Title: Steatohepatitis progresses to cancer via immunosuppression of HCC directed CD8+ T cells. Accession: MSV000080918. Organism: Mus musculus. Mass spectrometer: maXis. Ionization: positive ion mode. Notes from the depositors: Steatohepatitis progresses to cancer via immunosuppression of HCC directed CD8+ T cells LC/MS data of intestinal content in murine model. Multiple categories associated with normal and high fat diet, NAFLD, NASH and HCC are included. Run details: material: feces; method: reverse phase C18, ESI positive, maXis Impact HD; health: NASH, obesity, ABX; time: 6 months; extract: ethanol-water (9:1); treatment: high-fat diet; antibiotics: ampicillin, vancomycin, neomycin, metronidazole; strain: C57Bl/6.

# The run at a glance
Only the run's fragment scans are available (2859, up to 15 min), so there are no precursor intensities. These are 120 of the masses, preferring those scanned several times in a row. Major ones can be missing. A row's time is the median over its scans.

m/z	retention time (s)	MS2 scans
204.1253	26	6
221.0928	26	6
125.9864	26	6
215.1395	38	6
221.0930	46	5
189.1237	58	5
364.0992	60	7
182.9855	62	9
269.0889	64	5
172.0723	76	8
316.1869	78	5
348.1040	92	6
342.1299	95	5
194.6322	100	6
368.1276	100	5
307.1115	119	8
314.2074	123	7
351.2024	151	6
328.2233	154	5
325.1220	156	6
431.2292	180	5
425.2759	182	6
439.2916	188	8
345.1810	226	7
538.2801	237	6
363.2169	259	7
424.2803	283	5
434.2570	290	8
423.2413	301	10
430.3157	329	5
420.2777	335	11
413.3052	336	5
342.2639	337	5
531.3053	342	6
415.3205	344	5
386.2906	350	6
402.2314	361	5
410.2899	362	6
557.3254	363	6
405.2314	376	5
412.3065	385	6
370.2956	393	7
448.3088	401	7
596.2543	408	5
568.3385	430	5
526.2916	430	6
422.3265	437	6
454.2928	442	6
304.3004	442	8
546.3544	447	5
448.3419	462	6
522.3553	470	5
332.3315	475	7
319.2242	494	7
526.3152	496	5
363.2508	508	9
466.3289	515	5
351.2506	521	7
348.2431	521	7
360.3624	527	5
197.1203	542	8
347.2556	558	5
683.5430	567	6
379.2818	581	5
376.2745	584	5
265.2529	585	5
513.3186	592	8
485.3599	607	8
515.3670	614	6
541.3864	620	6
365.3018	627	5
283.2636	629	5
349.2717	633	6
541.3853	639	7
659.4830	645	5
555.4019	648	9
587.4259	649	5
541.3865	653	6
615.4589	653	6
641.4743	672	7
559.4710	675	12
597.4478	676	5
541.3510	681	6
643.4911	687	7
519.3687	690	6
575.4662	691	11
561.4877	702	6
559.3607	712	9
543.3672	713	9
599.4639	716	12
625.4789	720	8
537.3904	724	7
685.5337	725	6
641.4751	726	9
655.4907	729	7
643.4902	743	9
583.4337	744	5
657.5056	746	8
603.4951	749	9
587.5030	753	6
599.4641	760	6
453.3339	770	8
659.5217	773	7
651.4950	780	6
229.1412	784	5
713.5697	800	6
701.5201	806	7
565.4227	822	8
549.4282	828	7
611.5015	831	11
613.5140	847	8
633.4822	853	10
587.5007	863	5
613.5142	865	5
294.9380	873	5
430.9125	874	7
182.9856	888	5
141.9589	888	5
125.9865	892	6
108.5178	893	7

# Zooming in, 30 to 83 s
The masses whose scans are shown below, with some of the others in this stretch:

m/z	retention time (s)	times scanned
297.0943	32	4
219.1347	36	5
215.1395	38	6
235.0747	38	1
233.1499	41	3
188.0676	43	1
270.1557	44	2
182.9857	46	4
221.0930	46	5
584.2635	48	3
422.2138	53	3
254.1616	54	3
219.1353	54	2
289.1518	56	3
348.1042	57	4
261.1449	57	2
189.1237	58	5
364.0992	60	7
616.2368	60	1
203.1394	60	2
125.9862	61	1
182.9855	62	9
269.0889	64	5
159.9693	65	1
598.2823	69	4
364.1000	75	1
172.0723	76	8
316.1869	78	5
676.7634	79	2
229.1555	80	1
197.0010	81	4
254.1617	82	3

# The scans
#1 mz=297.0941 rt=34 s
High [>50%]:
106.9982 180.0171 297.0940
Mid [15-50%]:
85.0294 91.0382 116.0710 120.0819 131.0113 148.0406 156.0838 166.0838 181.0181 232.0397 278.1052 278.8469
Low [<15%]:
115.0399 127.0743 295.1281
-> [M+H]+ of C10H20N2O4S2; best candidate, uncertain: Penicillamine disulfide, CC(C)(SSC(C)(C)C(N)C(=O)O)C(N)C(=O)O.

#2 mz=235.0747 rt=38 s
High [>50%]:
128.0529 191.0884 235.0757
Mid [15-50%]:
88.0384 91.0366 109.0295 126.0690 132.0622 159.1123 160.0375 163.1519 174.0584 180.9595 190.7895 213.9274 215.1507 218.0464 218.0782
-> Best ion formula, uncertain: C8H15N2O4S+. The call may need more than this one scan.

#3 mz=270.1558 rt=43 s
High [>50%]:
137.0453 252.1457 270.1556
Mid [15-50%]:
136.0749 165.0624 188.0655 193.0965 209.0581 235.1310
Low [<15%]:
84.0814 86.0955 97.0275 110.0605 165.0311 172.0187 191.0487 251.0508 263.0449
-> Mass differences fit H2O to 252.1457.

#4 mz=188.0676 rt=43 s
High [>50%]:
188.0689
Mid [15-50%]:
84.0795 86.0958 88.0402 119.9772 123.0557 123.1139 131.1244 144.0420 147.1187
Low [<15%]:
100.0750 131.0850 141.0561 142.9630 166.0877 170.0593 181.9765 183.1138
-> Small ions: 123.0557 C6H7N2O+.

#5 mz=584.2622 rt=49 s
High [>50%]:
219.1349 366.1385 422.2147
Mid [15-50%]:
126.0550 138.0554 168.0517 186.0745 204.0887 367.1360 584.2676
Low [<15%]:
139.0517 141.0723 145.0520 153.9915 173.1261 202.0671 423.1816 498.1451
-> Small ions: 138.0554 C7H8NO2+, 126.0550 C6H8NO2+.

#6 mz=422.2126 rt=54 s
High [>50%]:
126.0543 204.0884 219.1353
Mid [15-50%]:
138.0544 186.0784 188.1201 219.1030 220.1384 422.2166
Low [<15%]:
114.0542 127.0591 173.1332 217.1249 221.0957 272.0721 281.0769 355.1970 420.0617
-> Likely formula C17H31N3O9 ([M+H]+, ion C17H32N3O9+). This scan alone may not settle the call.
Peaks:
- 114.0542 = C5H8NO2+
- 126.0543 = C6H8NO2+
- 138.0544 = C7H8NO2+
- 173.1332 = C13H17+
- 186.0784 = C11H10N2O+•
- 188.1201 = C13H16O+•
- 204.0884 = C11H12N2O2+•
- 221.0957 = C16H13O+
- 272.0721 = C6H14N3O9+
- 355.1970 = C15H31O9+ (loss of C2HN3)
- 422.2166 = C17H32N3O9+ (precursor)
Possible structures for C17H31N3O9 [M+H]+ (probability):
- CC(=O)NC1C(OC(C)C(N)C(=O)NC(C(=O)O)C(C)C)OC(CO)C(O)C1O (in silico): 12%
- something else: 88%

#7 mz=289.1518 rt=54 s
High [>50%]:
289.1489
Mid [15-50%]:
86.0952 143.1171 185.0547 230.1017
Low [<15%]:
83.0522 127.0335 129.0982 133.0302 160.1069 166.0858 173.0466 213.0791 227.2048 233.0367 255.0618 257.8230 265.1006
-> No annotation.

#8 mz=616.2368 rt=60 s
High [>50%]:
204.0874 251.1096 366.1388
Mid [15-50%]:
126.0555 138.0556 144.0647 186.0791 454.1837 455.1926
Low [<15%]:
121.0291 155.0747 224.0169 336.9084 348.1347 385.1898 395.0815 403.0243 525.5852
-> Mass differences fit C6H10O5 to 454.1837. Small ions: 126.0555 C6H8NO2+.

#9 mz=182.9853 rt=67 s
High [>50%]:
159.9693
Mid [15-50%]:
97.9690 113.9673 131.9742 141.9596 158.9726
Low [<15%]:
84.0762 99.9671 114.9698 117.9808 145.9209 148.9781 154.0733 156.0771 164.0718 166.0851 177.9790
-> Reads as inorganic or metal-containing ion.

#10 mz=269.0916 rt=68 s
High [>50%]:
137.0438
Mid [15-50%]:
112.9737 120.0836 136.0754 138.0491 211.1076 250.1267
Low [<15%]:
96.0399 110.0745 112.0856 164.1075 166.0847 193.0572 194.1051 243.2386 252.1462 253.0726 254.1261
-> Small ions: 136.0754 C8H10NO+.

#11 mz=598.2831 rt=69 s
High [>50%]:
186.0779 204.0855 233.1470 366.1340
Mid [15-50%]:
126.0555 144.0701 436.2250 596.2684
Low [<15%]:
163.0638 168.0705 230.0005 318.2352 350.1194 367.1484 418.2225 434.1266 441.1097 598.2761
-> Small ions: 126.0555 C6H8NO2+.

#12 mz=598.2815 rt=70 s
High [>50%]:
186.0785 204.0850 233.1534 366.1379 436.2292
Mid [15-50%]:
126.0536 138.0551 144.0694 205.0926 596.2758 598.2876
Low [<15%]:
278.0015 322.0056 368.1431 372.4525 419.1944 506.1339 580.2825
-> Mass differences fit C6H10O5 to 436.2292. Small ions: 138.0551 C7H8NO2+.

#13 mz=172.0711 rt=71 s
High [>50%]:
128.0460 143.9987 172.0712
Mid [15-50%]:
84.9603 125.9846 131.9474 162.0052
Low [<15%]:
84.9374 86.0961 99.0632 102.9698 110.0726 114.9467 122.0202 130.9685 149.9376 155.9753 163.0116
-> The ion is C6H10N3O3+. This scan alone may not settle the call. Much of the strong signal is not assigned to this ion.

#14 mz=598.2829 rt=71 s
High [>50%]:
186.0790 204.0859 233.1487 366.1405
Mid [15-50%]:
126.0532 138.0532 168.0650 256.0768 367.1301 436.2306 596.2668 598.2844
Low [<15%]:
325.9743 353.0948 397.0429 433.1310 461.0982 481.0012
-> Mass differences fit C6H10O5 to 436.2306.

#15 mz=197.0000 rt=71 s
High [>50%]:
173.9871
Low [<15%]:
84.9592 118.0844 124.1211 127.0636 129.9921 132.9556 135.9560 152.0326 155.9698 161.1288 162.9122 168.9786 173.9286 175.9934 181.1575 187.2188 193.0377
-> Reads as inorganic or metal-containing ion. This scan alone may not settle the call.

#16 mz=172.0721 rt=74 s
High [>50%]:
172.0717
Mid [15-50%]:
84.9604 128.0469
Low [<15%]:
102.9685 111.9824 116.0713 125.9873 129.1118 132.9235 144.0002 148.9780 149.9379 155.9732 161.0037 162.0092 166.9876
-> [M+H]+ of C6H9N3O3: Metronidazole, Cc1ncc([N+](=O)[O-])n1CCO.

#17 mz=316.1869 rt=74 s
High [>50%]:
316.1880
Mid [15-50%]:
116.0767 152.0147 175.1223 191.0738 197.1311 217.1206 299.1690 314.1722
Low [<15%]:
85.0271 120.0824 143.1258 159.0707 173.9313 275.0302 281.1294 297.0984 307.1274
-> Best ion formula, uncertain: C14H26N3O5+. This scan alone may not settle the call.

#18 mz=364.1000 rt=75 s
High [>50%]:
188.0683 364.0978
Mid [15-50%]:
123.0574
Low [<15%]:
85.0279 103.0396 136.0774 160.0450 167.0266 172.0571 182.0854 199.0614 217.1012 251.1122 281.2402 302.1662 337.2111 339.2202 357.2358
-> Tentatively O=C(O)C1OC(OCCn2c([N+](=O)[O-])cnc2CO)C(O)C(O)C1O or a related isomer (C12H17N3O10, [M+H]+). This scan alone may not settle the call.
Peaks:
- 85.0279 = C4H5O2+
- 103.0396 = C4H7O3+
- 364.0978 = C12H18N3O10+ (precursor)
Possible structures for C12H17N3O10 [M+H]+ (probability):
- O=C(O)C1OC(OCCn2c([N+](=O)[O-])cnc2CO)C(O)C(O)C1O: 34%
- O=C(O)C1OC(OCc2ncc([N+](=O)[O-])n2CCO)C(O)C(O)C1O (in silico): 6%
- something else: 60%

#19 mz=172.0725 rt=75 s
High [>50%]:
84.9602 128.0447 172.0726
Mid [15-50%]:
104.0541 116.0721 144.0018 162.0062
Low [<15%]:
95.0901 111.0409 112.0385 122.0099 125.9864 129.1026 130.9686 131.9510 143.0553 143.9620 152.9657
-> The ion is C6H10N3O3+. This scan alone may not settle the call.

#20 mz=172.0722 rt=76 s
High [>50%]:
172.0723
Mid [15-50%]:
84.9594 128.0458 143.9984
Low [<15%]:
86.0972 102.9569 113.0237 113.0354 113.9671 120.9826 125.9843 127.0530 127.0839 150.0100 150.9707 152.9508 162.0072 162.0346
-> Likely Metronidazole, Cc1ncc([N+](=O)[O-])n1CCO (C6H9N3O3, [M+H]+).

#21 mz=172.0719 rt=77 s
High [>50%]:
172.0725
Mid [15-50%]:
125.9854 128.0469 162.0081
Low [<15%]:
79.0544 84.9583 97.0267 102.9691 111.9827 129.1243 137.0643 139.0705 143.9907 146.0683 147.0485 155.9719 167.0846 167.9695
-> Best ion formula, uncertain: C6H10N3O3+.

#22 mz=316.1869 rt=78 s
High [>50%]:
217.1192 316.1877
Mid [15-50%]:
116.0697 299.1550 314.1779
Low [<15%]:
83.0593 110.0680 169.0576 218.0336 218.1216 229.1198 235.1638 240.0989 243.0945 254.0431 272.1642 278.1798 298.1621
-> Best ion formula, uncertain: C14H26N3O5+. This scan alone may not settle the call.

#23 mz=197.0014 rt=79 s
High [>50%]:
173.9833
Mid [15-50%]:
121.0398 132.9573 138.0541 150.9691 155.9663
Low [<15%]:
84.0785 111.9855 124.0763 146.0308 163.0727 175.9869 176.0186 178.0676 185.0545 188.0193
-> Reads as inorganic or metal-containing ion. This scan alone may not settle the call.

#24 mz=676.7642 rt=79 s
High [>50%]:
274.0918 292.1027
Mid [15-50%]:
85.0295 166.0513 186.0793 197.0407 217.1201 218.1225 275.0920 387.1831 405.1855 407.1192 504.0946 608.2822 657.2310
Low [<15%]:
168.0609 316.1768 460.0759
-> Unassigned.

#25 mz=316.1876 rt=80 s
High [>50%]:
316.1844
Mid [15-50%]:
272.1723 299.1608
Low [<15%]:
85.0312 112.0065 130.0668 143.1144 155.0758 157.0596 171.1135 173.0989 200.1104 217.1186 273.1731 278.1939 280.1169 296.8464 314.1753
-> Mass differences fit NH3 to 299.1608. Small ions: 171.1135 C8H15N2O2+.

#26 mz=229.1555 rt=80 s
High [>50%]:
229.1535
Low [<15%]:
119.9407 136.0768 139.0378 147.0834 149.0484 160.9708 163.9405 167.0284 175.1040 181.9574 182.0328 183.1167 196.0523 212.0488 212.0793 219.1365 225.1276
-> Best ion formula, uncertain: C11H21N2O3+. This scan alone may not settle the call.

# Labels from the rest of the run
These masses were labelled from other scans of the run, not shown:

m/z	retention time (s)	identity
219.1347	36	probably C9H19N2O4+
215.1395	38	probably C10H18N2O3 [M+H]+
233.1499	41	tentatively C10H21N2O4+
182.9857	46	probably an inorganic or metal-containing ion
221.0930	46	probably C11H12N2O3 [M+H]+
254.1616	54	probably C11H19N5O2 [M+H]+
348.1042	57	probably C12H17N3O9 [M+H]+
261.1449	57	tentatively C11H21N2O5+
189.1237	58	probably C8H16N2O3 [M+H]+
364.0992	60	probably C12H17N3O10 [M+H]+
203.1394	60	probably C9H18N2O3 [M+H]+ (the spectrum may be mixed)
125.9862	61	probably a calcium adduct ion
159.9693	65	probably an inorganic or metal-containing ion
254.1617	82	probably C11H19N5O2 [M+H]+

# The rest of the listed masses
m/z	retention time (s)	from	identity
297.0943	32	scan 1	tentatively Penicillamine disulfide, C10H20N2O4S2 [M+H]+
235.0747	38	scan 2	tentatively C8H15N2O4S+
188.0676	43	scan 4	unassigned
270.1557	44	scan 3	unassigned
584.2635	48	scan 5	unassigned
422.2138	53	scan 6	probably C17H31N3O9 [M+H]+
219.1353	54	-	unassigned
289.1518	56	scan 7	unassigned
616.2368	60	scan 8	unassigned
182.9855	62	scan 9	probably an inorganic or metal-containing ion
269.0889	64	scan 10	unassigned
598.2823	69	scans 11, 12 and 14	unassigned
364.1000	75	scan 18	tentatively O=C(O)C1OC(OCCn2c([N+](=O)[O-])cnc2CO)C(O)C(O)C1O or an isomer, C12H17N3O10 [M+H]+
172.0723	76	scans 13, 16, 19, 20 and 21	likely Metronidazole, C6H9N3O3 [M+H]+
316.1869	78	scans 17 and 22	tentatively C14H26N3O5+
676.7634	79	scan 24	unassigned
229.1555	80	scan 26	tentatively C11H21N2O3+
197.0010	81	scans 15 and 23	probably an inorganic or metal-containing ion